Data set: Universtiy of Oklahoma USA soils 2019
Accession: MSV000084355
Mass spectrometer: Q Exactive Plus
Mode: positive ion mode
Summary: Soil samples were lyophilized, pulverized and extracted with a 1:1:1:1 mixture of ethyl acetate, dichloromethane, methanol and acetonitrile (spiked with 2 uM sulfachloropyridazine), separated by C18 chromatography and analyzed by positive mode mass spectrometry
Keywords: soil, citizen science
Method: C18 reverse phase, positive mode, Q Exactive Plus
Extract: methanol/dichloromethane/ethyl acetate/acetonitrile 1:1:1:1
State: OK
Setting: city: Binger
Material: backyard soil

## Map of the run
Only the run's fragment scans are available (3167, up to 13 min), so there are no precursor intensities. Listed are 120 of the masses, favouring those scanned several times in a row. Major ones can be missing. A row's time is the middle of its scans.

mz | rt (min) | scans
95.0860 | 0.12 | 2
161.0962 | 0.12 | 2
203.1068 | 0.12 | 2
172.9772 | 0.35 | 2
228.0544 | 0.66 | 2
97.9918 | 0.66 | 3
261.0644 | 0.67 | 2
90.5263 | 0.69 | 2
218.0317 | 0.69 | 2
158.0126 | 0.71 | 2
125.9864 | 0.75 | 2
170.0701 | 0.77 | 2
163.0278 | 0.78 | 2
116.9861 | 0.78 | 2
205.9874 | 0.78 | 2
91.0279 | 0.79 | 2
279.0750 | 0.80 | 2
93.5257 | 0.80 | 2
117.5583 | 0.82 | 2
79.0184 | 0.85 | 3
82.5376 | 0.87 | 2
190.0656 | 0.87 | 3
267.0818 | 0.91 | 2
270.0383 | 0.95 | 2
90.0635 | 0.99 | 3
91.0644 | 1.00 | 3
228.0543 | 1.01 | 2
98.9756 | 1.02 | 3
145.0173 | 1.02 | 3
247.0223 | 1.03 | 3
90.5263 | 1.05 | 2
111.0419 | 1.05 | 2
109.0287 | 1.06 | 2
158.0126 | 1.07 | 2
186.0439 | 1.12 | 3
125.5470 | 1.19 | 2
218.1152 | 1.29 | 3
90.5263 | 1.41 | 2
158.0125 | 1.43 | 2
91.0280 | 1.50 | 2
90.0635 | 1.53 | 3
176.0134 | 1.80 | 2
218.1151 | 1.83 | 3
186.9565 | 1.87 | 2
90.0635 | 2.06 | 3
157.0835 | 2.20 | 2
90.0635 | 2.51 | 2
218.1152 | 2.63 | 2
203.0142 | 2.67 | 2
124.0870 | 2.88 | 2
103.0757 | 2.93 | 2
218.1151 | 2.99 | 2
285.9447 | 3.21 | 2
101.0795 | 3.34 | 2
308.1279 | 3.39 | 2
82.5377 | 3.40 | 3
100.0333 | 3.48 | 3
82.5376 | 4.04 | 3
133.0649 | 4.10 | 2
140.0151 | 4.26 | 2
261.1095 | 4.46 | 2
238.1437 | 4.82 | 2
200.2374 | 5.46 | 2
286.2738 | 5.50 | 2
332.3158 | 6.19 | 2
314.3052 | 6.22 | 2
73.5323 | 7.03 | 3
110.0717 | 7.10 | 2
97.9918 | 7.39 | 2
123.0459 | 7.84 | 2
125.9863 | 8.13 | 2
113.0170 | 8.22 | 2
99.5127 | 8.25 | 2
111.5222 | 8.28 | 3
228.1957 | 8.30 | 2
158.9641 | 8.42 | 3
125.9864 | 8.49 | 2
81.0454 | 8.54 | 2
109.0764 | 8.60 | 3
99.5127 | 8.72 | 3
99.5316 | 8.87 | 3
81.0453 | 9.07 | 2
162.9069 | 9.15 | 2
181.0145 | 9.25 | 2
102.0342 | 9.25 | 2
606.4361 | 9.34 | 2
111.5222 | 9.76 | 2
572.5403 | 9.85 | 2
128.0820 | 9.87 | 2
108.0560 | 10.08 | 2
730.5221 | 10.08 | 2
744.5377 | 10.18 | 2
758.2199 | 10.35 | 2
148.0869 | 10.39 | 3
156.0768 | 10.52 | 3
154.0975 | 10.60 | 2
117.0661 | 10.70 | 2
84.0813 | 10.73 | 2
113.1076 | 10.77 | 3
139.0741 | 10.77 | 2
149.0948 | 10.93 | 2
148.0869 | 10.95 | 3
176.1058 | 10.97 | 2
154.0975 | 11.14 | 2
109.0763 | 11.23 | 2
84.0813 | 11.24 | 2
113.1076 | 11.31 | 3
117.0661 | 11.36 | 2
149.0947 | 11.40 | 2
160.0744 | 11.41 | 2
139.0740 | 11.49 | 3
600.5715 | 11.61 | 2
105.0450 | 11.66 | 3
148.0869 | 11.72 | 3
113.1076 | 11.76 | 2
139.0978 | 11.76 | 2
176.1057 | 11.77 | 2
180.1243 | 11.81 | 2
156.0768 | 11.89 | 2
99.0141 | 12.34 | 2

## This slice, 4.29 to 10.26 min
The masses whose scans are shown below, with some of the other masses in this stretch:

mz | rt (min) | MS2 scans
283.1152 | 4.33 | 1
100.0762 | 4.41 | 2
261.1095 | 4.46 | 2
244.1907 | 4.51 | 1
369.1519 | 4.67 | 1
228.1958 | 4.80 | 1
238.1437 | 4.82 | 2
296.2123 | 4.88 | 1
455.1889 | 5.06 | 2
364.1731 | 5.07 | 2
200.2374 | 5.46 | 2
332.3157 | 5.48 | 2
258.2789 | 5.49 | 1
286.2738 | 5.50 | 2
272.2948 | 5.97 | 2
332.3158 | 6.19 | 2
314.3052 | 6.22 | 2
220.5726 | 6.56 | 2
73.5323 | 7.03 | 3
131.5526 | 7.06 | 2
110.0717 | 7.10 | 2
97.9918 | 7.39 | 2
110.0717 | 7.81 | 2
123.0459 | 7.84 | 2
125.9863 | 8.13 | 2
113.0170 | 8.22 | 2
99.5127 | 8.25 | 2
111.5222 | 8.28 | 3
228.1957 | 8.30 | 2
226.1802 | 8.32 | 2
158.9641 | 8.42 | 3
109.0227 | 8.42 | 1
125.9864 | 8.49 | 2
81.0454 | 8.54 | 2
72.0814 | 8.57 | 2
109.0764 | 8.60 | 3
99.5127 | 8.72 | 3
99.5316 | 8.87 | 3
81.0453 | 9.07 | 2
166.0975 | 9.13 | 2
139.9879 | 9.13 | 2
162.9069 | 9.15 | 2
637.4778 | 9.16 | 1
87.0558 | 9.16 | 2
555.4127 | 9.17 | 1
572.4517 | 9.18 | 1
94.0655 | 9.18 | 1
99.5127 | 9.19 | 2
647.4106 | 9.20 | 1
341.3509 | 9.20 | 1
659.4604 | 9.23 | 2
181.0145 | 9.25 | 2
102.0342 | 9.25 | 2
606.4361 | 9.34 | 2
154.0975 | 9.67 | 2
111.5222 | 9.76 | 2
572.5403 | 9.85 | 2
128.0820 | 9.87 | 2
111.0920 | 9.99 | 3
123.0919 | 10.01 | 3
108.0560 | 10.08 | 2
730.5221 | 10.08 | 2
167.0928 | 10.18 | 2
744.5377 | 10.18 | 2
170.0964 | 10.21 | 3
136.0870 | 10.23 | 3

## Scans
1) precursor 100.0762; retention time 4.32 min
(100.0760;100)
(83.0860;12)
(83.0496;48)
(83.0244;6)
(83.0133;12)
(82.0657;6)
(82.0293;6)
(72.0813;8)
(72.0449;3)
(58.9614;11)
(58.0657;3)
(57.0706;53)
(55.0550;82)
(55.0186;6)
Composition C5H10NO+; not identified further.
Peak assignments:
  55.0186: C3H3O+ (loss of C2H7N)
  55.0550: C4H7+ (loss of CH3NO)
  57.0706: C4H9+ (loss of HNCO)
  58.0657: C3H8N+ (loss of C2H2O)
  72.0449: C3H6NO+ (loss of C2H4)
  72.0813: C4H10N+ (loss of CO)
  82.0657: C5H8N+ (loss of H2O)
  83.0496: C5H7O+ (loss of NH3)
  100.0760: C5H10NO+ precursor

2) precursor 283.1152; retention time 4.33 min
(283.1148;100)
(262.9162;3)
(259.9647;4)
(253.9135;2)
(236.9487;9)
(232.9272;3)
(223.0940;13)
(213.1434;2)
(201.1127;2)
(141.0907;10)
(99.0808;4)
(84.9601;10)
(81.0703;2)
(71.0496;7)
Ion C12H20NaO6+, likely [M+Na]+ of C12H20O6; structure open.
Peak assignments:
  71.0496: C4H7O+
  81.0703: C6H9+
  99.0808: C6H11O+
  141.0907: C8H13O2+
  201.1127: C10H17O4+ (loss of C2H3NaO2)
  223.0940: C10H16NaO4+ (loss of C2H4O2)
  283.1148: C12H20NaO6+ precursor
Chance of each structure for C12H20O6 [M+Na]+:
  2,2-bis(acetyloxymethyl)butyl acetate, CCC(COC(C)=O)(COC(C)=O)COC(C)=O 0.20
  4,6-diacetyloxyhexyl acetate, CC(=O)OCCCC(CCOC(C)=O)OC(C)=O 0.06
  3,4-diacetyloxyhexyl acetate, CCC(OC(C)=O)C(CCOC(C)=O)OC(C)=O 0.03
  something else 0.71

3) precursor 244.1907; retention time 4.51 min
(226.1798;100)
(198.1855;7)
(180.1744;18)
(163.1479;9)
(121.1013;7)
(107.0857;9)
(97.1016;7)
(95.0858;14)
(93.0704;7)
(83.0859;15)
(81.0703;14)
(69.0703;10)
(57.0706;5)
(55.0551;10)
Ion C13H26NO3+, likely [M+H]+ of C13H25NO3; structure open. Likely class: Fatty Acyls.
Peak assignments:
  55.0551: C4H7+
  57.0706: C4H9+
  69.0703: C5H9+
  81.0703: C6H9+
  83.0859: C6H11+
  93.0704: C7H9+
  95.0858: C7H11+
  97.1016: C7H13+
  107.0857: C8H11+
  121.1013: C9H13+
  163.1479: C12H19+
  180.1744: C12H22N+ (loss of CH2O2 + H2O)
  198.1855: C12H24NO+ (loss of CH2O2)
  226.1798: C13H24NO2+ (loss of H2O)
Chance of each structure for C13H25NO3 [M+H]+:
  13-amino-13-oxotridecanoic acid, NC(=O)CCCCCCCCCCCC(=O)O (in silico) 0.21
  something else 0.79

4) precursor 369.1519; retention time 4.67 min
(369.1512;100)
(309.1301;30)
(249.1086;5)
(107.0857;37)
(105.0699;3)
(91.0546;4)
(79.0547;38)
Ion C16H26NaO8+, likely [M+Na]+ of C16H26O8; structure open. Likely class: Carboxylic acids and derivatives.
Peak assignments:
  79.0547: C6H7+
  91.0546: C7H7+
  105.0699: C8H9+
  107.0857: C8H11+
  249.1086: C12H18NaO4+
  309.1301: C14H22NaO6+ (loss of C2H4O2)
  369.1512: C16H26NaO8+ precursor
Chance of each structure for C16H26O8 [M+Na]+:
  3,6,8-triacetyloxyoctyl acetate, CC(=O)OCCC(CCC(CCOC(C)=O)OC(C)=O)OC(C)=O 0.36
  [6-acetyloxy-2,5-bis(acetyloxymethyl)hexyl] acetate, CC(=O)OCC(CCC(COC(C)=O)COC(C)=O)COC(C)=O 0.07
  (3,5,6-triacetyloxy-2-methylheptyl) acetate, CC(=O)OCC(C)C(CC(OC(C)=O)C(C)OC(C)=O)OC(C)=O 0.06
  something else 0.51

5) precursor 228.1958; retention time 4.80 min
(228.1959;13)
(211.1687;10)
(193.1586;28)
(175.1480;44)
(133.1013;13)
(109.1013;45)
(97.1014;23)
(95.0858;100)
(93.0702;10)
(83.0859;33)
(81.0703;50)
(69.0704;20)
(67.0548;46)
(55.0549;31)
Composition C13H26NO2+; not identified further.
Peak assignments:
  55.0549: C4H7+
  67.0548: C5H7+
  69.0704: C5H9+
  81.0703: C6H9+
  83.0859: C6H11+
  93.0702: C7H9+
  95.0858: C7H11+
  97.1014: C7H13+
  109.1013: C8H13+
  133.1013: C10H13+
  175.1480: C13H19+ (loss of 2 H2O + NH3)
  193.1586: C13H21O+ (loss of H2O + NH3)
  211.1687: C13H23O2+ (loss of NH3)
  228.1959: C13H26NO2+ precursor

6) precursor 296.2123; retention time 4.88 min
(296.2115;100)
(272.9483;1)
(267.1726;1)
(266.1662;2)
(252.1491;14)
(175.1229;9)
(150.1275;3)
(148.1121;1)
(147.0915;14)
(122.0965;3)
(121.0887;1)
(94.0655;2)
Ion C19H26N3+, likely [M+H]+ of C19H25N3; structure open.
Peak assignments:
  94.0655: C6H8N+
  122.0965: C8H12N+
  147.0915: C9H11N2+
  148.1121: C10H14N+
  150.1275: C10H16N+
  175.1229: C11H15N2+
  252.1491: C16H18N3+ (loss of C3H8)
  266.1662: C17H20N3+ (loss of C2H6)
  296.2115: C19H26N3+ precursor
Chance of each structure for C19H25N3 [M+H]+:
  CCNc1ccc(C(=N)c2ccc(N(CC)CC)cc2)cc1 (in silico) 0.17
  CCN(CC)c1ccc(C(=N)c2ccc(N(C)C)cc2)cc1 0.11
  something else 0.72

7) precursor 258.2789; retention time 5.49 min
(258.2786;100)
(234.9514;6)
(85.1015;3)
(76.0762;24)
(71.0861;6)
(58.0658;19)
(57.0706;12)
Ion C16H36NO+, likely [M+H]+ of C16H35NO; structure open.
Peak assignments:
  57.0706: C4H9+
  58.0658: C3H8N+
  71.0861: C5H11+
  76.0762: C3H10NO+
  85.1015: C6H13+
  258.2786: C16H36NO+ precursor

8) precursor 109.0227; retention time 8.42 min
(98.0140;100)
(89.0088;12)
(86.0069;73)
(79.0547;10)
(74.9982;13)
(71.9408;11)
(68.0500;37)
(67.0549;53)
No annotation.

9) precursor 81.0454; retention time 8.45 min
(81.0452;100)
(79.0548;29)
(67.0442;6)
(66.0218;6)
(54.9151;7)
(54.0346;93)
Ion C4H5N2+, likely [M+H]+ of C4H4N2; structure open. This scan alone may not settle the call.
Peak assignments:
  54.0346: C3H4N+ (loss of HCN)
  81.0452: C4H5N2+ precursor
Chance of each structure for C4H4N2 [M+H]+:
  Pyridazine, c1ccnnc1 0.41
  Pyrimidine, c1cncnc1 0.08
  Pyrazine, c1cnccn1 0.06
  something else 0.45

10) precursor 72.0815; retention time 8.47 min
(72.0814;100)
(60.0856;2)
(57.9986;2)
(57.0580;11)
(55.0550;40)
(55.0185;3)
Best ion formula, uncertain: C4H10N+.
Peak assignments:
  55.0550: C4H7+ (loss of NH3)
  72.0814: C4H10N+ precursor

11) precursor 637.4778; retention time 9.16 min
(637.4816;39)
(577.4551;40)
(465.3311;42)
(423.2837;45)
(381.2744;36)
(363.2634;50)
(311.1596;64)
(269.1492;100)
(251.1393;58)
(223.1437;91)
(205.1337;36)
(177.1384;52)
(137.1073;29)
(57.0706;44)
Tentative formulas, best first: C36H65N2O7+ 0.18. Mass differences fit C2H4O2 to 577.4551. Fragments with one fitting formula: 137.1073 C8H13N2+, 57.0706 C4H9+.

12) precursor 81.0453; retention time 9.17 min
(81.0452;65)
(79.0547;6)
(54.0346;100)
Ion C4H5N2+, likely [M+H]+ of C4H4N2; structure open. This scan alone may not settle the call.
Peak assignments:
  54.0346: C3H4N+ (loss of HCN)
  81.0452: C4H5N2+ precursor
Chance of each structure:
  Pyrimidine, c1cncnc1 as [M+H]+ 0.31
  1H-imidazol-5-ylmethanol, OCc1cnc[nH]1 as [M+H-H2O]+ 0.06
  Pyrazine, c1cnccn1 as [M+H]+ 0.03
  something else 0.60

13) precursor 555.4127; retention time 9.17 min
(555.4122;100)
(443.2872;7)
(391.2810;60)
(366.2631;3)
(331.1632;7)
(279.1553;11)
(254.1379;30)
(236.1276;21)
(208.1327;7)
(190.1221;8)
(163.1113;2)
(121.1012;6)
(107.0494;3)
Tentative formulas, best first: C29H55N4O6+ 0.08. Fragments with one fitting formula: 121.1012 C9H13+.

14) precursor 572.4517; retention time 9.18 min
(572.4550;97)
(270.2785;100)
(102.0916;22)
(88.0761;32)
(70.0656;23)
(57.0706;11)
Tentative formulas, best first: C32H62NO7+ 0.70. Assuming C32H62NO7+: fragment formulas: 270.2785 C17H36NO+, 102.0916 C5H12NO+, 88.0761 C4H10NO+, 70.0656 C4H8N+, 57.0706 C4H9+.

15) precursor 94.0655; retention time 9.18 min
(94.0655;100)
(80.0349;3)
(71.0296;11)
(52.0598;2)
Best ion formula, uncertain: C6H8N+.

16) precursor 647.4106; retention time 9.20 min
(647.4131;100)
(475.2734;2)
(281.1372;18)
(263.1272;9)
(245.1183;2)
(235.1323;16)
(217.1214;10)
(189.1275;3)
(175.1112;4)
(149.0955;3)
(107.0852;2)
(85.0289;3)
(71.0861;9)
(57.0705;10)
Best ion formula, uncertain: C35H60NaO9+. This scan alone may not settle the call.
Peak assignments:
  57.0705: C4H9+
  71.0861: C5H11+
  85.0289: C4H5O2+
  107.0852: C8H11+
  149.0955: C10H13O+
  175.1112: C12H15O+
  189.1275: C13H17O+
  245.1183: C15H17O3+
  647.4131: C35H60NaO9+ precursor

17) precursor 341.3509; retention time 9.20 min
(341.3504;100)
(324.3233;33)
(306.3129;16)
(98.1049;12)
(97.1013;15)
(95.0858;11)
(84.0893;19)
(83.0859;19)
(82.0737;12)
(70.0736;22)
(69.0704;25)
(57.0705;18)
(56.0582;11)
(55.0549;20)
Mass differences fit NH3 to 324.3233, H2O + NH3 to 306.3129. Fragments with one fitting formula: 97.1013 C7H13+, 95.0858 C7H11+, 83.0859 C6H11+, 69.0704 C5H9+, 57.0705 C4H9+, 55.0549 C4H7+.

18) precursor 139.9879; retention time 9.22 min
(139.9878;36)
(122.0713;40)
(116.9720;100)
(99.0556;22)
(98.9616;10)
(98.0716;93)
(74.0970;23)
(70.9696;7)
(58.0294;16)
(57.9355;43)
No annotation.

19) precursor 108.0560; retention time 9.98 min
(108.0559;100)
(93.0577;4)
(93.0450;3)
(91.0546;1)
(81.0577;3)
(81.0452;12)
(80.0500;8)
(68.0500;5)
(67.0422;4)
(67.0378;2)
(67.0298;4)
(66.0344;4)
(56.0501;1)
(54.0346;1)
Composition C5H6N3+; not identified further.
Peak assignments:
  54.0346: C3H4N+ (loss of C2H2N2)
  66.0344: C4H4N+ (loss of CH2N2)
  67.0298: C3H3N2+ (loss of C2H3N)
  68.0500: C4H6N+ (loss of CN2)
  81.0452: C4H5N2+ (loss of HCN)
  108.0559: C5H6N3+ precursor

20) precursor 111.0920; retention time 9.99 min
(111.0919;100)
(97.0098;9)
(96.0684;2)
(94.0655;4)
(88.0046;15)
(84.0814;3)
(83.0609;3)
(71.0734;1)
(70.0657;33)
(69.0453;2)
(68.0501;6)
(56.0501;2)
Composition C6H11N2+; not identified further.
Peak assignments:
  56.0501: C3H6N+ (loss of C3H5N)
  68.0501: C4H6N+ (loss of C2H5N)
  69.0453: C3H5N2+ (loss of C3H6)
  70.0657: C4H8N+ (loss of C2H3N)
  83.0609: C4H7N2+ (loss of C2H4)
  84.0814: C5H10N+ (loss of HCN)
  94.0655: C6H8N+ (loss of NH3)
  111.0919: C6H11N2+ precursor

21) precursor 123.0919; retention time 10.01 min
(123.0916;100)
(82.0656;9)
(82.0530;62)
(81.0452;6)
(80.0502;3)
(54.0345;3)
Ion C7H11N2+, likely [M+H]+ of C7H10N2; structure open.
Peak assignments:
  54.0345: C3H4N+ (loss of C4H7N)
  80.0502: C5H6N+ (loss of C2H5N)
  81.0452: C4H5N2+ (loss of C3H6)
  82.0656: C5H8N+ (loss of C2H3N)
  123.0916: C7H11N2+ precursor

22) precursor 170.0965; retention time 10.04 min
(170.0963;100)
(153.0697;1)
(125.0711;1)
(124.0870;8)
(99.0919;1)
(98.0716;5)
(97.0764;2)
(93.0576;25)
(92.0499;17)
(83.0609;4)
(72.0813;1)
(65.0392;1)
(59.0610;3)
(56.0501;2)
Composition C12H12N+; not identified further.
Peak assignments:
  56.0501: C3H6N+
  65.0392: C5H5+
  92.0499: C6H6N+ (loss of C6H6)
  93.0576: C6H7N+•
  153.0697: C12H9+ (loss of NH3)
  170.0963: C12H12N+ precursor

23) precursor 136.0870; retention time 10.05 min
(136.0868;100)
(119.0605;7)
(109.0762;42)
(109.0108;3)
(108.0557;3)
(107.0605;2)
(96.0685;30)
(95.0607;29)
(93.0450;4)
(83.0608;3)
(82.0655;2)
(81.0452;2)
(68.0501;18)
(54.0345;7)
Composition C7H10N3+; not identified further.
Peak assignments:
  54.0345: C3H4N+ (loss of C4H6N2)
  68.0501: C4H6N+ (loss of C3H4N2)
  81.0452: C4H5N2+ (loss of C3H5N)
  82.0655: C5H8N+ (loss of C2H2N2)
  83.0608: C4H7N2+ (loss of C3H3N)
  93.0450: C5H5N2+ (loss of C2H5N)
  95.0607: C5H7N2+ (loss of C2H3N)
  107.0605: C6H7N2+ (loss of CH3N)
  108.0557: C5H6N3+ (loss of C2H4)
  109.0762: C6H9N2+ (loss of HCN)
  119.0605: C7H7N2+ (loss of NH3)
  136.0868: C7H10N3+ precursor

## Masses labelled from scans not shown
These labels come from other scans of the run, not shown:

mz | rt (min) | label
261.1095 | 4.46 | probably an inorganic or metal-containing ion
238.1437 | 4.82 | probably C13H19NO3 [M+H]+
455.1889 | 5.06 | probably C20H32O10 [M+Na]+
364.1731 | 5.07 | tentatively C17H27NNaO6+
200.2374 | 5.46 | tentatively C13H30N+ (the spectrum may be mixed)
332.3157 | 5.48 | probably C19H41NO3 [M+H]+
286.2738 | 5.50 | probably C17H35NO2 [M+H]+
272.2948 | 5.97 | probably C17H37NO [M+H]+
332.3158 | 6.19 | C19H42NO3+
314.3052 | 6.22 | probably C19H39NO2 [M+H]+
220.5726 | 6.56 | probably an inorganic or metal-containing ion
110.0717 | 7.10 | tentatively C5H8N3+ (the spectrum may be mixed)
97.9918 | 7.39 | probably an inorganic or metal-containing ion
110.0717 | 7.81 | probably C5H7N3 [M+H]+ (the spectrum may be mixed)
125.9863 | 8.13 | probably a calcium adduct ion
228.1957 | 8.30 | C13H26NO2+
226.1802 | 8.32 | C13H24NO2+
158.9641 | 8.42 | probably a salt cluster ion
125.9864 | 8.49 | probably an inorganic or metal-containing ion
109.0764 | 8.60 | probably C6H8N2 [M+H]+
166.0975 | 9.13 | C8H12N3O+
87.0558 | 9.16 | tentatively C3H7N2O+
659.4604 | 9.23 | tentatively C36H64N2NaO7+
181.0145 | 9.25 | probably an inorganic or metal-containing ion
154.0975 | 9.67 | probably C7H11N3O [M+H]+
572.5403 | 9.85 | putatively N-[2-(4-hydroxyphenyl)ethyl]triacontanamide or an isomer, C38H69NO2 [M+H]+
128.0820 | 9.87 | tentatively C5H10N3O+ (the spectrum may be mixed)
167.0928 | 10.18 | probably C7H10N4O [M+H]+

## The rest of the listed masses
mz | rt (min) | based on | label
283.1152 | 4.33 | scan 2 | probably C12H20O6 [M+Na]+
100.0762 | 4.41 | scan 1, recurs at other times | C5H10NO+ (perhaps background, or a peak's tail)
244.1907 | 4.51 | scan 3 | probably C13H25NO3 [M+H]+
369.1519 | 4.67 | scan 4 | probably C16H26O8 [M+Na]+
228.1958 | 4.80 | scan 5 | C13H26NO2+
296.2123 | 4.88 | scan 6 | probably C19H25N3 [M+H]+
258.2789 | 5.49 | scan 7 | probably C16H35NO [M+H]+
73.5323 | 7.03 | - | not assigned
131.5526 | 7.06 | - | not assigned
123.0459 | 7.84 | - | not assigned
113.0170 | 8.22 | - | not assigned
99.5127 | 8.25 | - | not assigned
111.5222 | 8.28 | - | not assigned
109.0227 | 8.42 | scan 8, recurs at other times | not assigned (perhaps background, or a peak's tail)
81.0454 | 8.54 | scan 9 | probably C4H4N2 [M+H]+
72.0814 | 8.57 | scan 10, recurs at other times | tentatively C4H10N+ (perhaps background, or a peak's tail)
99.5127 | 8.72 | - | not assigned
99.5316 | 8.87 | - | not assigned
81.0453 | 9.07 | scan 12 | probably C4H4N2 [M+H]+
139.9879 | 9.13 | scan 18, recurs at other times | not assigned (perhaps background, or a peak's tail)
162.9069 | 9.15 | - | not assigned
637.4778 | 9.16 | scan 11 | not assigned
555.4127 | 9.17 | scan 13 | not assigned
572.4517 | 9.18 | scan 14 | not assigned
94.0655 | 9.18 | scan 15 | tentatively C6H8N+
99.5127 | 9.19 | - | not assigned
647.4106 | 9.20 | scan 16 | tentatively C35H60NaO9+
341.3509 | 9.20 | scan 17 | not assigned
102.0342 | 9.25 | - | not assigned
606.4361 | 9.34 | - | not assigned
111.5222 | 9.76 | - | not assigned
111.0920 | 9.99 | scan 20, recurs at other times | C6H11N2+ (perhaps background, or a peak's tail)
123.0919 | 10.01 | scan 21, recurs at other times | probably C7H10N2 [M+H]+ (perhaps background, or a peak's tail)
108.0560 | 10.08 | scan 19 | C5H6N3+
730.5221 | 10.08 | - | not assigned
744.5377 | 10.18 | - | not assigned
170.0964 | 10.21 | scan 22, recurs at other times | C12H12N+ (perhaps background, or a peak's tail)
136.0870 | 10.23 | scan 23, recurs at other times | C7H10N3+ (perhaps background, or a peak's tail)